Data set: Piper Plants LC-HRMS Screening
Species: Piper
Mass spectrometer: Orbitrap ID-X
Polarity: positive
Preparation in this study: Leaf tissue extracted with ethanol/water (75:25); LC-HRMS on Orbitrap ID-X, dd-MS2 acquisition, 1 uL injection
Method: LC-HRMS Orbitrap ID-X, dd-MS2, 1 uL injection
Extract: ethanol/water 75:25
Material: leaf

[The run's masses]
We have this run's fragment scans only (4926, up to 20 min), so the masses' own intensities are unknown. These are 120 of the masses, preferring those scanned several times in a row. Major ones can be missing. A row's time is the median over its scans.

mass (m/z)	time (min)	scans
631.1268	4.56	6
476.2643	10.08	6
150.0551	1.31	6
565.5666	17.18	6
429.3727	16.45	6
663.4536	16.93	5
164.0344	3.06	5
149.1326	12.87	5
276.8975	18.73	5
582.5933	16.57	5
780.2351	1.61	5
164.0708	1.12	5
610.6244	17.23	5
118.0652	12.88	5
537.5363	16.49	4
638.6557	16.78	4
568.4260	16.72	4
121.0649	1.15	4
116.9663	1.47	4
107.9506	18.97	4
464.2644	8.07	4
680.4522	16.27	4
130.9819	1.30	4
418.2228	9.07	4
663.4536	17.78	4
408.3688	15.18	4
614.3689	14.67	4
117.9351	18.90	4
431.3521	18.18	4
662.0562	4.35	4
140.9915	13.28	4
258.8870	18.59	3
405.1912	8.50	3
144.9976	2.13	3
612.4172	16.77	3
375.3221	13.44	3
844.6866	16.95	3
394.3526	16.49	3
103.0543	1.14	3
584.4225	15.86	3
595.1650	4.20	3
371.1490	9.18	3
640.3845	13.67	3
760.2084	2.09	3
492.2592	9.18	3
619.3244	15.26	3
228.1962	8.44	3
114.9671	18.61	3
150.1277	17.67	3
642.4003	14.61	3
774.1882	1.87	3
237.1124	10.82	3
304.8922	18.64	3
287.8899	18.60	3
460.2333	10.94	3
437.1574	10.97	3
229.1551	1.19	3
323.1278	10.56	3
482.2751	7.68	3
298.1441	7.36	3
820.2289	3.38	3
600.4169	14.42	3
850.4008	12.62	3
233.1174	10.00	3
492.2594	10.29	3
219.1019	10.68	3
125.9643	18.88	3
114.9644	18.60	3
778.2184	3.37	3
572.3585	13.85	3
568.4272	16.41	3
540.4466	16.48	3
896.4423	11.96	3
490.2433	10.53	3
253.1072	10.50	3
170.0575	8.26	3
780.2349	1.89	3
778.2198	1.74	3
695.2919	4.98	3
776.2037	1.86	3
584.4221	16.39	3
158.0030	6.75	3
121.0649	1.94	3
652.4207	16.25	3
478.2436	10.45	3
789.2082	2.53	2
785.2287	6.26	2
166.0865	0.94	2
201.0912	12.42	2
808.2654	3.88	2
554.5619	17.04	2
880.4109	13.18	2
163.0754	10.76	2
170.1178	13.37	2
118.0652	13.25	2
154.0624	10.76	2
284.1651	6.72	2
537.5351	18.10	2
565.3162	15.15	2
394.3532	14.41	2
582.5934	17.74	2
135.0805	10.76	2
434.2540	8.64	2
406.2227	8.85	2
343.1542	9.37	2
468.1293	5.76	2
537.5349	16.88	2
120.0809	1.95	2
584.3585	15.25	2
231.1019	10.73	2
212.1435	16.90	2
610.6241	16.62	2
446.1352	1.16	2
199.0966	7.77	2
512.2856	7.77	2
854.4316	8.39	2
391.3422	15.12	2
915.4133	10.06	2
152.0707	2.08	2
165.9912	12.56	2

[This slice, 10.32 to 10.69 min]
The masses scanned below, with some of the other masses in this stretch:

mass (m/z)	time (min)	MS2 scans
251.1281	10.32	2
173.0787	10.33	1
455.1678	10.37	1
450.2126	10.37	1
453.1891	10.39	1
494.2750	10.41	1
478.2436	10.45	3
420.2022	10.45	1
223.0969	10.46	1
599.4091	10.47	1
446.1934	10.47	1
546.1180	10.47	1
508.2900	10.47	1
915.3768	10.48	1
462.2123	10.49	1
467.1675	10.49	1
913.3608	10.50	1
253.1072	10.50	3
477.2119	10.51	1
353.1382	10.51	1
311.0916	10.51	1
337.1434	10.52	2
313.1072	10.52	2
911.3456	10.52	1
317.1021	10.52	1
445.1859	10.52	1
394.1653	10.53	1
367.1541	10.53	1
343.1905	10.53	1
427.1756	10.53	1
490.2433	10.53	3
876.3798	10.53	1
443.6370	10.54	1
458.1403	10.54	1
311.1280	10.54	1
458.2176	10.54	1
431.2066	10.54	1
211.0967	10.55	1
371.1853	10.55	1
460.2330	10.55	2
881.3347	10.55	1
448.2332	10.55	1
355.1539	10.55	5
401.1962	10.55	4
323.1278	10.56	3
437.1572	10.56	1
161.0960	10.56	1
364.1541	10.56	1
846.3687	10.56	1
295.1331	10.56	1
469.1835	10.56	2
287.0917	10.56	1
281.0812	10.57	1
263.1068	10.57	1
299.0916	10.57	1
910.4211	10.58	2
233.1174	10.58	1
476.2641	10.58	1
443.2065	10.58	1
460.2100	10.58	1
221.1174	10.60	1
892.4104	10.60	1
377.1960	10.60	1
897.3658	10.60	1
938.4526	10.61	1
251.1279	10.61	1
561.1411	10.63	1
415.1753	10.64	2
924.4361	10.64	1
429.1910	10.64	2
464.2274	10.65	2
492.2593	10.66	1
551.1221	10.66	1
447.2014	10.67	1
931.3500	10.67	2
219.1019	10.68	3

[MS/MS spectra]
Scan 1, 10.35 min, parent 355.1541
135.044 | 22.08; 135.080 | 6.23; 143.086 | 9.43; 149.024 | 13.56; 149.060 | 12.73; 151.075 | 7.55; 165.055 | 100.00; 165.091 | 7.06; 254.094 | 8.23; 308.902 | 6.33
Ion formula C21H23O5+; adduct and structure open. (p = 1.00).
Fragment ions:
  165.091 C10H13O2+
  165.055 C9H9O3+
  151.075 C9H11O2+
  149.060 C9H9O2+
  149.024 C8H5O3+
  143.086 C11H11+
  135.080 C9H11O+
  135.044 C8H7O2+

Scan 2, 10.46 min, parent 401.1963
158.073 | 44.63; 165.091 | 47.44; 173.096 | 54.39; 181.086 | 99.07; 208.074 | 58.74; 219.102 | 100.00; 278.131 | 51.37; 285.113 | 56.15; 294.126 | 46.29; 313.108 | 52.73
Likely formula C23H28O6 ([M+H]+, ion C23H29O6+). (p = 0.84).
Fragment ions:
  219.102 C13H15O3+
  208.074 C11H12O4+•
  181.086 C10H13O3+
  173.096 C12H13O+
  165.091 C10H13O2+
  158.073 C11H10O+•

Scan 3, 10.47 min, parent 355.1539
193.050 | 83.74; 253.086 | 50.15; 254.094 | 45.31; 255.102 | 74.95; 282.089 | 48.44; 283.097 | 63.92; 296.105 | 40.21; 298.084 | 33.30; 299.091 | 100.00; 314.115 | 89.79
Ion formula C21H23O5+; adduct and structure open. (p = 0.95).
Fragment ions:
  314.115 C18H18O5+•
  299.091 C17H15O5+
  298.084 C17H14O5+•
  296.105 C18H16O4+•
  283.097 C17H15O4+
  282.089 C17H14O4+•
  255.102 C16H15O3+
  254.094 C16H14O3+•
  253.086 C16H13O3+
  193.050 C10H9O4+

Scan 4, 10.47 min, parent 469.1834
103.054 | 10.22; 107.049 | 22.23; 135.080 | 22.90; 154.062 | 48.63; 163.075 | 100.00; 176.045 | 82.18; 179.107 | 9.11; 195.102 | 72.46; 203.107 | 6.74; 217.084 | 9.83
Ion formula probably C24H30NaO8+. (p = 0.79).
Fragment ions:
  217.084 C11H14NaO3+
  203.107 C13H15O2+
  195.102 C11H15O3+
  179.107 C11H15O2+
  176.045 C8H9NaO3+•
  163.075 C10H11O2+
  154.062 C8H10O3+•
  135.080 C9H11O+
  107.049 C7H7O+
  103.054 C8H7+

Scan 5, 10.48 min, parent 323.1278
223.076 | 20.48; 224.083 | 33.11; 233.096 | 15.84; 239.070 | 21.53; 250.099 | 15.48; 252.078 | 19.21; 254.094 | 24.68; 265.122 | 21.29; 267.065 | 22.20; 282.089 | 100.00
Ion formula C20H19O4+; adduct and structure open. (p = 0.99).
Fragment ions:
  282.089 C17H14O4+•
  267.065 C16H11O4+
  265.122 C18H17O2+
  254.094 C16H14O3+•
  252.078 C16H12O3+•
  250.099 C17H14O2+•
  239.070 C15H11O3+
  233.096 C17H13O+
  224.083 C15H12O2+•
  223.076 C15H11O2+

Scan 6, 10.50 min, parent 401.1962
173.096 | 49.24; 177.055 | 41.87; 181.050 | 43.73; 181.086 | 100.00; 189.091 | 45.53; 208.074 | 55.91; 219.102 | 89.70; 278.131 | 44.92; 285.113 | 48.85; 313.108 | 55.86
Likely formula C23H28O6 ([M+H]+, ion C23H29O6+). (p = 0.81).
Fragment ions:
  219.102 C13H15O3+
  208.074 C11H12O4+•
  189.091 C12H13O2+
  181.086 C10H13O3+
  181.050 C9H9O4+
  177.055 C10H9O3+
  173.096 C12H13O+

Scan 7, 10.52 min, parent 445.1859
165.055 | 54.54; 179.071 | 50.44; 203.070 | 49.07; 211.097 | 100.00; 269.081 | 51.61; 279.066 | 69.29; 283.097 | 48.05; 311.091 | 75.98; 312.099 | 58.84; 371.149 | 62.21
Ion formula probably C24H29O8+. (p = 0.59).
Fragment ions:
  371.149 C21H23O6+
  312.099 C18H16O5+•
  311.091 C18H15O5+
  283.097 C17H15O4+
  269.081 C16H13O4+
  211.097 C11H15O4+
  203.070 C12H11O3+
  179.071 C10H11O3+
  165.055 C9H9O3+

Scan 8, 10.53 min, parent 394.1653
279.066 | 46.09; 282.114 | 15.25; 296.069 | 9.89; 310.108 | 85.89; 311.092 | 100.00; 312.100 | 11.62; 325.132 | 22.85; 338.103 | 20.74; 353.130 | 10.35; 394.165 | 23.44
Ion formula probably C23H24NO5+. (p = 0.83).
Fragment ions:
  394.165 C23H24NO5+ (precursor)
  338.103 C19H16NO5+
  325.132 C19H19NO4+•
  311.092 C18H15O5+
  310.108 C18H16NO4+

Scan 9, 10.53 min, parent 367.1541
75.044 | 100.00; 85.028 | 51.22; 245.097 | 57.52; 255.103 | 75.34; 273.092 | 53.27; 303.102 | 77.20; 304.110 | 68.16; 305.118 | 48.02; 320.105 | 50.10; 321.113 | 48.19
Likely formula C22H22O5 ([M+H]+, ion C22H23O5+).

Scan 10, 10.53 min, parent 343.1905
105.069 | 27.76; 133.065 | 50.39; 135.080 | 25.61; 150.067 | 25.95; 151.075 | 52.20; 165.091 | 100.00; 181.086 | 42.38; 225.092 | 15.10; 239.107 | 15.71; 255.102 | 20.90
Ion formula C21H27O4+; adduct and structure open. (p = 0.99).
Fragment ions:
  239.107 C16H15O2+
  225.092 C15H13O2+
  181.086 C10H13O3+
  165.091 C10H13O2+
  151.075 C9H11O2+
  150.067 C9H10O2+•
  135.080 C9H11O+
  133.065 C9H9O+
  105.069 C8H9+

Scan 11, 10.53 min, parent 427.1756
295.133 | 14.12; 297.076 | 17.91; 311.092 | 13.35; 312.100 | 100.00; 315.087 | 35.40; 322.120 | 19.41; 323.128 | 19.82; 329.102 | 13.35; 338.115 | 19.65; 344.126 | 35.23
Likely formula C24H26O7 ([M+H]+, ion C24H27O7+). (p = 0.81).
Fragment ions:
  344.126 C19H20O6+•
  338.115 C20H18O5+•
  329.102 C18H17O6+
  323.128 C20H19O4+
  322.120 C20H18O4+•
  315.087 C17H15O6+
  312.100 C18H16O5+•
  311.092 C18H15O5+
  297.076 C17H13O5+
  295.133 C19H19O3+
Chance of each structure for C24H26O7 [M+H]+:
  COc1ccc(OC)c(C=C2Oc3c(ccc(OCC(=O)OC(C)(C)C)c3C)C2=O)c1, p=0.05
  COc1cccc(C=C2Oc3c(ccc(OCC(=O)OC(C)(C)C)c3C)C2=O)c1OC, p=0.03
  COc1ccc(C=C2Oc3c(ccc(OCC(=O)OC(C)(C)C)c3C)C2=O)cc1OC, p=0.03
  other, p=0.89

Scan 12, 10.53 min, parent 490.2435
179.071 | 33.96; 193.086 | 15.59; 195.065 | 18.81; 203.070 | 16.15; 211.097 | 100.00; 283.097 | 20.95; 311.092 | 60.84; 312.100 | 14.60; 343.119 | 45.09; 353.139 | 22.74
Likely formula C26H32O8 ([M+NH4]+, ion C26H36NO8+). (p = 0.97).
Fragment ions:
  312.100 C18H16O5+•
  283.097 C17H15O4+
  211.097 C11H15O4+
  203.070 C12H11O3+
  195.065 C10H11O4+
  193.086 C11H13O3+
  179.071 C10H11O3+

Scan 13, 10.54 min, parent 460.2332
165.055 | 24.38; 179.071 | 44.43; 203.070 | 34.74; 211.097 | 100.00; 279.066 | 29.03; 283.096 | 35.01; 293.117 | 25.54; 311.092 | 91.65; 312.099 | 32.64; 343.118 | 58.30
Ion formula probably C25H34NO7+. (p = 0.83).
Fragment ions:
  343.118 C19H19O6+
  312.099 C18H16O5+•
  283.096 C17H15O4+
  211.097 C11H15O4+
  203.070 C12H11O3+
  179.071 C10H11O3+
  165.055 C9H9O3+

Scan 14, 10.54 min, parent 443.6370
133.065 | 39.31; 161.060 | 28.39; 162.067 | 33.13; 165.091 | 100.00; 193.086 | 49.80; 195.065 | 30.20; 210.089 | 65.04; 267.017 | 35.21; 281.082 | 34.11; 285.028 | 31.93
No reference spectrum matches. Formula: undetermined. By mass alone: 165.091 C10H13O2+.

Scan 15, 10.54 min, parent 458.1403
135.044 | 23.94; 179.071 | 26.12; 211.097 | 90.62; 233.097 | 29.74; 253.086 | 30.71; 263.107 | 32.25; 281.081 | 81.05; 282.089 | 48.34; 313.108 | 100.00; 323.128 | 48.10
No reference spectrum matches. Candidate ion formulas, none certain: C27H21FNO5+ 0.19.

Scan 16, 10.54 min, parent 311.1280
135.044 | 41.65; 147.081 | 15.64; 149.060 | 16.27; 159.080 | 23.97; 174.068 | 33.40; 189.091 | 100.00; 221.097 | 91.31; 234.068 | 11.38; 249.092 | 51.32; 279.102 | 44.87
Ion formula C19H19O4+; adduct and structure open. (p = 0.99).
Fragment ions:
  249.092 C17H13O2+
  234.068 C16H10O2+•
  221.097 C16H13O+
  189.091 C12H13O2+
  174.068 C11H10O2+•
  159.080 C11H11O+
  149.060 C9H9O2+
  147.081 C10H11O+
  135.044 C8H7O2+

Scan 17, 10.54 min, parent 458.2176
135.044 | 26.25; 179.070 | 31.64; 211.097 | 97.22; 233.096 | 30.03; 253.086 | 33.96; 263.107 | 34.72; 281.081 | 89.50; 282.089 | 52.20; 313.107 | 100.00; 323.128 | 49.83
Ion formula probably C25H32NO7+. (p = 0.57).
Fragment ions:
  323.128 C20H19O4+
  313.107 C18H17O5+
  282.089 C17H14O4+•
  281.081 C17H13O4+
  263.107 C18H15O2+
  253.086 C16H13O3+
  233.096 C17H13O+
  211.097 C11H15O4+
  179.070 C10H11O3+
  135.044 C8H7O2+

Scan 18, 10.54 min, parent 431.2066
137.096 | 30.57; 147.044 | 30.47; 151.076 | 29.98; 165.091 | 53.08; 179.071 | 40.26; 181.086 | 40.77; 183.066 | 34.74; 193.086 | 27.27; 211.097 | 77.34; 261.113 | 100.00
Likely formula C24H30O7 ([M+H]+, ion C24H31O7+). (p = 0.84).
Fragment ions:
  261.113 C15H17O4+
  211.097 C11H15O4+
  193.086 C11H13O3+
  183.066 C9H11O4+
  181.086 C10H13O3+
  179.071 C10H11O3+
  165.091 C10H13O2+
  151.076 C9H11O2+
  147.044 C9H7O2+
  137.096 C9H13O+
Chance of each structure for C24H30O7 [M+H]+:
  Piperkadsin b, C=CCC1(C(C)C(OC(C)=O)c2ccc(OC)c(OC)c2)C=C(OC)C(OC)=CC1=O, p=0.05
  C=CCC1=CC(OC)(C(C)C(OC(C)=O)c2ccc(OC)c(OC)c2)C(OC)=CC1=O, p=0.04
  Penidicitrinin A, COC12OC(C)C(C)C1=C(C)C(=O)C1Cc3c(O)c4c(c(C)c3OC12O)C(C)C(C)O4, p=0.04
  other, p=0.87

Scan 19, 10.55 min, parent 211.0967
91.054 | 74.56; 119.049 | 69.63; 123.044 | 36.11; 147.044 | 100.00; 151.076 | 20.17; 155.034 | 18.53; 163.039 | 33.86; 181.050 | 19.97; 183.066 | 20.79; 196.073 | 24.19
Ion formula C11H15O4+; adduct and structure open. (p = 1.00).
Fragment ions:
  196.073 C10H12O4+•
  183.066 C9H11O4+
  181.050 C9H9O4+
  163.039 C9H7O3+
  155.034 C7H7O4+
  151.076 C9H11O2+
  147.044 C9H7O2+
  123.044 C7H7O2+
  119.049 C8H7O+
  91.054 C7H7+

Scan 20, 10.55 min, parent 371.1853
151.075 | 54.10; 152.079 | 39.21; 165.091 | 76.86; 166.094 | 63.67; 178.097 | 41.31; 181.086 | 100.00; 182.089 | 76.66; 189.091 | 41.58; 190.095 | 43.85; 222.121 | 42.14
Ion formula C22H27O5+; adduct and structure open. Much of the strong signal is not assigned to this ion.

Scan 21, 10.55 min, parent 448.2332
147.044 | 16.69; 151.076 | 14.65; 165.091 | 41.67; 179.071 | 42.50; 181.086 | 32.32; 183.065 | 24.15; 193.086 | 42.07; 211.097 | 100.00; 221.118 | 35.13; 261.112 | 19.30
Likely formula C24H30O7 ([M+NH4]+, ion C24H34NO7+). (p = 0.81).
Fragment ions:
  261.112 C15H17O4+
  221.118 C13H17O3+
  211.097 C11H15O4+
  193.086 C11H13O3+
  183.065 C9H11O4+
  181.086 C10H13O3+
  179.071 C10H11O3+
  165.091 C10H13O2+
  151.076 C9H11O2+
  147.044 C9H7O2+
Chance of each structure for C24H30O7 [M+NH4]+:
  C=CCc1cc(OC)c(OC(C)C(OC(C)=O)c2ccc(OC)c(OC)c2)c(OC)c1, p=0.14
  C=CCC12C=C(OC)C(OC(C)=O)C(OC)(C1=O)C(c1ccc(OC)c(OC)c1)C2C, p=0.03
  other, p=0.83

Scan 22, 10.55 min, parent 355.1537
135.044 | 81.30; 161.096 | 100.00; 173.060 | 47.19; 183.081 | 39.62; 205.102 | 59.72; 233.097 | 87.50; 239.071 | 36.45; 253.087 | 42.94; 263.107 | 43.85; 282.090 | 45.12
Likely formula C21H22O5 ([M+H]+, ion C21H23O5+). (p = 0.82).
Fragment ions:
  263.107 C18H15O2+
  253.087 C16H13O3+
  239.071 C15H11O3+
  233.097 C17H13O+
  205.102 C16H13+
  183.081 C13H11O+
  173.060 C11H9O2+
  161.096 C11H13O+
  135.044 C8H7O2+
Chance of each structure for C21H22O5 [M+H]+:
  Futoquinol, C=CCC1=CC(OC)(C(C)=Cc2ccc3c(c2)OCO3)C(OC)=CC1=O, p=0.33
  isofutoquinol A, C=CCC12C(=O)C=C(OC)C3(OC)C1C3(C)C2c1ccc2c(c1)OCO2, p=0.21
  other, p=0.46

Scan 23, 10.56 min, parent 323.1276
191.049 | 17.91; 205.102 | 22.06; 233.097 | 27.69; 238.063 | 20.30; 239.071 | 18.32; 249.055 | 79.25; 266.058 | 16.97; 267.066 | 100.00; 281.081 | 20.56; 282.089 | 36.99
Ion formula probably C20H19O4+. (p = 0.83).
Fragment ions:
  282.089 C17H14O4+•
  281.081 C17H13O4+
  267.066 C16H11O4+
  266.058 C16H10O4+•
  249.055 C16H9O3+
  239.071 C15H11O3+
  238.063 C15H10O3+•
  233.097 C17H13O+
  205.102 C16H13+

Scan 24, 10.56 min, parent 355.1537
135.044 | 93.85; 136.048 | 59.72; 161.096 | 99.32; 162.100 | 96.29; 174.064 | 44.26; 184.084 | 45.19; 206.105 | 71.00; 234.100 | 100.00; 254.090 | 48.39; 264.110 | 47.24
Ion formula C21H23O5+; adduct and structure open. A better scan would help confirm this. Much of the strong signal is not assigned to this ion.

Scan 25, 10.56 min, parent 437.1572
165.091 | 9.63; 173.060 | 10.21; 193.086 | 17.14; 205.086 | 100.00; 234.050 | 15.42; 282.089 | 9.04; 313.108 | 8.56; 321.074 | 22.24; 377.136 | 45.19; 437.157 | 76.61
Ion formula probably C23H26NaO7+. (p = 0.59).
Fragment ions:
  437.157 C23H26NaO7+ (precursor)
  377.136 C21H22NaO5+
  321.074 C17H14NaO5+
  234.050 C10H11NaO5+•
  205.086 C12H13O3+
  193.086 C11H13O3+
  173.060 C11H9O2+
  165.091 C10H13O2+

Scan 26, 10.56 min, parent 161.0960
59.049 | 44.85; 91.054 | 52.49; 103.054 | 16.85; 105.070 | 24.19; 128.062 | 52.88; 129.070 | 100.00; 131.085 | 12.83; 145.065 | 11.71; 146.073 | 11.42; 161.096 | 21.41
Ion formula C11H13O+; adduct and structure open. Possibly formed in the source. (p = 1.00).
Fragment ions:
  161.096 C11H13O+ (precursor)
  146.073 C10H10O+•
  145.065 C10H9O+
  131.085 C10H11+
  129.070 C10H9+
  128.062 C10H8+•
  105.070 C8H9+
  103.054 C8H7+
  91.054 C7H7+
  59.049 C3H7O+

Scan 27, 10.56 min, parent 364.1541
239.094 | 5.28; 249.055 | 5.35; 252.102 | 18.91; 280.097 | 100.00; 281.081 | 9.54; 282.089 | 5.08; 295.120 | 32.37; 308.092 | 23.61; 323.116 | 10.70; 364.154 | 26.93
Ion formula probably C22H22NO4+. Another ion of the same compound would help confirm this. (p = 0.81).
Fragment ions:
  364.154 C22H22NO4+ (precursor)
  323.116 C19H17NO4+•
  308.092 C18H14NO4+
  295.120 C18H17NO3+•
  281.081 C17H13O4+
  280.097 C17H14NO3+
  252.102 C16H14NO2+
  249.055 C16H9O3+

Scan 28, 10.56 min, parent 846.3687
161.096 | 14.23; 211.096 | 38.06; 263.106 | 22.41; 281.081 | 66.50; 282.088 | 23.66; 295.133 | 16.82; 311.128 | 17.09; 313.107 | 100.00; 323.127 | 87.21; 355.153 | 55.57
Ion formula probably C46H56NO14+. Another ion of the same compound would help confirm this. (p = 0.71).
Fragment ions:
  355.153 C21H23O5+
  323.127 C20H19O4+
  313.107 C18H17O5+
  311.128 C19H19O4+
  295.133 C19H19O3+
  282.088 C17H14O4+•
  281.081 C17H13O4+
  263.106 C18H15O2+
  211.096 C11H15O4+
  161.096 C11H13O+

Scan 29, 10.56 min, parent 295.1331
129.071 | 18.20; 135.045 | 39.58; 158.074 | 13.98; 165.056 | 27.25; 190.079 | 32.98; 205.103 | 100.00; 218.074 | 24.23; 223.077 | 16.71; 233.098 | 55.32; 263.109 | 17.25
Ion formula C19H19O3+; adduct and structure open.

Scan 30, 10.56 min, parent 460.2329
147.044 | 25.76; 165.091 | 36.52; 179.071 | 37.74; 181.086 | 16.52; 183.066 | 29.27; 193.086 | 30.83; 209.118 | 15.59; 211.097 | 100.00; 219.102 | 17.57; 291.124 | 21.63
Ion formula probably C25H34NO7+. (p = 0.78).
Fragment ions:
  219.102 C13H15O3+
  211.097 C11H15O4+
  209.118 C12H17O3+
  193.086 C11H13O3+
  183.066 C9H11O4+
  181.086 C10H13O3+
  179.071 C10H11O3+
  165.091 C10H13O2+
  147.044 C9H7O2+

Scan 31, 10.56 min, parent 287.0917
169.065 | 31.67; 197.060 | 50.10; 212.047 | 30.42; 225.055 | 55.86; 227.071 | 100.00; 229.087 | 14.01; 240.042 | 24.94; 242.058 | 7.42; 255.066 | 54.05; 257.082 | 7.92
Ion formula C16H15O5+; adduct and structure open. (p = 0.99).
Fragment ions:
  255.066 C15H11O4+
  240.042 C14H8O4+•
  229.087 C14H13O3+
  227.071 C14H11O3+
  225.055 C14H9O3+
  212.047 C13H8O3+•
  197.060 C13H9O2+
  169.065 C12H9O+

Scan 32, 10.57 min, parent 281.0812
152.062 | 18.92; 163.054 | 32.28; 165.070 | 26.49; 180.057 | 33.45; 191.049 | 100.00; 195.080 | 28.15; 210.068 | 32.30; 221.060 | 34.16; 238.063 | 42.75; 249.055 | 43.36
Ion formula C17H13O4+; adduct and structure open. (p = 0.99).
Fragment ions:
  249.055 C16H9O3+
  238.063 C15H10O3+•
  221.060 C15H9O2+
  210.068 C14H10O2+•
  195.080 C14H11O+
  180.057 C13H8O+•
  165.070 C13H9+
  163.054 C13H7+
  152.062 C12H8+•

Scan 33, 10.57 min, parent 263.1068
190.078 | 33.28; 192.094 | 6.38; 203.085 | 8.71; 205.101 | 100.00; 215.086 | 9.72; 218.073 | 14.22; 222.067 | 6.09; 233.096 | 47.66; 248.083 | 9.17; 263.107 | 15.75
Ion formula C18H15O2+; adduct and structure open. (p = 0.99). Class: Naphthalenes. Possibly formed in the source.
Fragment ions:
  263.107 C18H15O2+ (precursor)
  233.096 C17H13O+
  218.073 C16H10O+•
  215.086 C17H11+
  205.101 C16H13+
  203.085 C16H11+
  190.078 C15H10+•

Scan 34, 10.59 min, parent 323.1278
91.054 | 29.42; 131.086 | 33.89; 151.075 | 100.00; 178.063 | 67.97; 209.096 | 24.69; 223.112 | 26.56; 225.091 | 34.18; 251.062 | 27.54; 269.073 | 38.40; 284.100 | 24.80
Ion formula probably C20H19O4+. (p = 0.90).
Fragment ions:
  225.091 C15H13O2+
  223.112 C16H15O+
  209.096 C15H13O+
  178.063 C10H10O3+•
  151.075 C9H11O2+
  131.086 C10H11+
  91.054 C7H7+

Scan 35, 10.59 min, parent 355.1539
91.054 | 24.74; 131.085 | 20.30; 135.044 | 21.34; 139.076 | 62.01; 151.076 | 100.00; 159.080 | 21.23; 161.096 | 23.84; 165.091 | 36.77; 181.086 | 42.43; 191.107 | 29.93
Tentatively Kadsurin A, C=CCC1=CC2(OC)C(C)C(c3ccc4c(c3)OCO4)OC2(OC)CC1=O or a related isomer (C21H24O6, [M+H-H2O]+). (p = 0.55).
Fragment ions:
  191.107 C12H15O2+
  181.086 C10H13O3+
  165.091 C10H13O2+
  161.096 C11H13O+
  159.080 C11H11O+
  151.076 C9H11O2+
  139.076 C8H11O2+
  135.044 C8H7O2+
  131.085 C10H11+
  91.054 C7H7+
Chance of each structure for C21H24O6 [M+H-H2O]+:
  Kadsurin A, C=CCC1=CC2(OC)C(C)C(c3ccc4c(c3)OCO4)OC2(OC)CC1=O, p=0.45
  other, p=0.55

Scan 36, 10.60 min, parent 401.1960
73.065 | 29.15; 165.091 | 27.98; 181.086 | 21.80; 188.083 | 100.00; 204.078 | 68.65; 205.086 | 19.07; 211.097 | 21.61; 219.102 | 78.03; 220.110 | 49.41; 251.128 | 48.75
Ion formula probably C23H29O6+. (p = 0.82).
Fragment ions:
  251.128 C14H19O4+
  220.110 C13H16O3+•
  219.102 C13H15O3+
  211.097 C11H15O4+
  205.086 C12H13O3+
  204.078 C12H12O3+•
  188.083 C12H12O2+•
  181.086 C10H13O3+
  165.091 C10H13O2+
  73.065 C4H9O+

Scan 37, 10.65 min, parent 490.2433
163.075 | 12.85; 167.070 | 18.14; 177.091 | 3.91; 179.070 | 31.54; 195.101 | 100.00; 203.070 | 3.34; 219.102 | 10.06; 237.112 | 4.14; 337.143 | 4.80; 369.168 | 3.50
Likely formula C26H32O8 ([M+NH4]+, ion C26H36NO8+). A better scan would help confirm this. (p = 0.90).
Fragment ions:
  237.112 C13H17O4+
  219.102 C13H15O3+
  195.101 C11H15O3+
  179.070 C10H11O3+
  167.070 C9H11O3+
  163.075 C10H11O2+

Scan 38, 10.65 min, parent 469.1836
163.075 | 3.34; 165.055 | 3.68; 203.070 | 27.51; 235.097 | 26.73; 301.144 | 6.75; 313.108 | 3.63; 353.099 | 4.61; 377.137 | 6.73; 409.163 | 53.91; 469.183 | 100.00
Likely formula C24H30O8 ([M+Na]+, ion C24H30NaO8+). (p = 0.99).
Fragment ions:
  469.183 C24H30NaO8+ (precursor)
  409.163 C22H26NaO6+
  377.137 C21H22NaO5+
  353.099 C18H18NaO6+
  313.108 C18H17O5+
  301.144 C18H21O4+
  235.097 C13H15O4+
  203.070 C12H11O3+
  165.055 C9H9O3+
  163.075 C10H11O2+
Chance of each structure for C24H30O8 [M+Na]+:
  C=CCC12C=C(OC)C(OC(C)=O)C(OC)(C(c3cc(OC)c4c(c3)OCO4)C1C)C2O, p=0.16
  other, p=0.84

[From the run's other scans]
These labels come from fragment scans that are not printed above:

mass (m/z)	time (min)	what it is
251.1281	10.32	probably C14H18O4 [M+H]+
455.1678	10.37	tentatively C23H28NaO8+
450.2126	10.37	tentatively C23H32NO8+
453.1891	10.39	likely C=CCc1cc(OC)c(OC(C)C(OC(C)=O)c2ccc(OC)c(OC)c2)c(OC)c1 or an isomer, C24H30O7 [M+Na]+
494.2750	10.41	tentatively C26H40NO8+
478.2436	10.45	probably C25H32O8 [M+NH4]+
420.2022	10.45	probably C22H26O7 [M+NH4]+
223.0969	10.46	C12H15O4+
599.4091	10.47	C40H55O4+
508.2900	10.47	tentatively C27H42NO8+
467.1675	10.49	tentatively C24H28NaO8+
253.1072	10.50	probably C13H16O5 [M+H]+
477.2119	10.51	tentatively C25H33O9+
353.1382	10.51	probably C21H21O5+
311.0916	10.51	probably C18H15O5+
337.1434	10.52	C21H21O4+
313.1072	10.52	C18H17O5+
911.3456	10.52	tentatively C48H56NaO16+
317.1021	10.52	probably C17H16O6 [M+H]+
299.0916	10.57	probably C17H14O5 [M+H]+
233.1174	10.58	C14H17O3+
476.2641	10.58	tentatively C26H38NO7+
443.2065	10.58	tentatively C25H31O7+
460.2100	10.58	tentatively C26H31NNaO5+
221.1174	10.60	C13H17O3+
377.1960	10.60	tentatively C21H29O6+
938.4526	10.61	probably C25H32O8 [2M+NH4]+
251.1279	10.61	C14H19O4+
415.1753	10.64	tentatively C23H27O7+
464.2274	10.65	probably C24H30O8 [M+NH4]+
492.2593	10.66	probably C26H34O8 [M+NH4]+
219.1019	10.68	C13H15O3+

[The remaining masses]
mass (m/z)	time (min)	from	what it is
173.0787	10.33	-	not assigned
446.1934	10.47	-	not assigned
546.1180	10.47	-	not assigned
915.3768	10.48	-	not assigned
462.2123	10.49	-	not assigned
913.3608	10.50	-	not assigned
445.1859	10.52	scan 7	tentatively C24H29O8+
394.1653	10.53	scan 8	tentatively C23H24NO5+
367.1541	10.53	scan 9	probably C22H22O5 [M+H]+
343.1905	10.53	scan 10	C21H27O4+
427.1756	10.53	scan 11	probably C24H26O7 [M+H]+
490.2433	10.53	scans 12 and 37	probably C26H32O8 [M+NH4]+
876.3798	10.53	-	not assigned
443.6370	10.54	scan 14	not assigned
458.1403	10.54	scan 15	not assigned
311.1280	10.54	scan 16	C19H19O4+
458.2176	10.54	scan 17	tentatively C25H32NO7+
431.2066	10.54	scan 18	probably C24H30O7 [M+H]+
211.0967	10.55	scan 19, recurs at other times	C11H15O4+ (perhaps background, or a peak's tail)
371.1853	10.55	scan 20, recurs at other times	probably C22H27O5+ (the spectrum may be mixed) (perhaps background, or a peak's tail)
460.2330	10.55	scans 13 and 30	tentatively C25H34NO7+
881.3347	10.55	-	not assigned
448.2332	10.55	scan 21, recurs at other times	probably C24H30O7 [M+NH4]+ (perhaps background, or a peak's tail)
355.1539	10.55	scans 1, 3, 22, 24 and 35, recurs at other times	tentatively Kadsurin A or an isomer, C21H24O6 [M+H-H2O]+ (perhaps background, or a peak's tail)
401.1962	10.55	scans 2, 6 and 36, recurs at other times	probably C23H28O6 [M+H]+ (perhaps background, or a peak's tail)
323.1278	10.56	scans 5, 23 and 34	C20H19O4+
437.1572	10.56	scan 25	tentatively C23H26NaO7+
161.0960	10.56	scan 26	C11H13O+
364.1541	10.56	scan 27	tentatively C22H22NO4+
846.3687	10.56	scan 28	tentatively C46H56NO14+
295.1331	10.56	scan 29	probably C19H19O3+
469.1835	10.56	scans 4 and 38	probably C24H30O8 [M+Na]+
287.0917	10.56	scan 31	C16H15O5+
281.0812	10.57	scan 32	C17H13O4+
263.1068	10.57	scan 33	C18H15O2+
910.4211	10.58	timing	probably [2M+NH4]+ of the molecule that gives 464.2274 (C24H30O8)
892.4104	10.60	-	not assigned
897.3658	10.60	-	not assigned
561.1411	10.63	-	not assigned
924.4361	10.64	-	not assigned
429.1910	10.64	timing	probably [M+H-H2O]+ of the molecule that gives 464.2274 (C24H30O8)
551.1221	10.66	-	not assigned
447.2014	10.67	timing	probably [M+H]+ of the molecule that gives 464.2274 (C24H30O8)
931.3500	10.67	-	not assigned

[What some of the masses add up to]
- At 10.65 min, 4 masses probably come from one molecule, C24H30O8: 464.2274 [M+NH4]+, 447.2014 [M+H]+, 429.1910 [M+H-H2O]+ and 910.4211 [2M+NH4]+.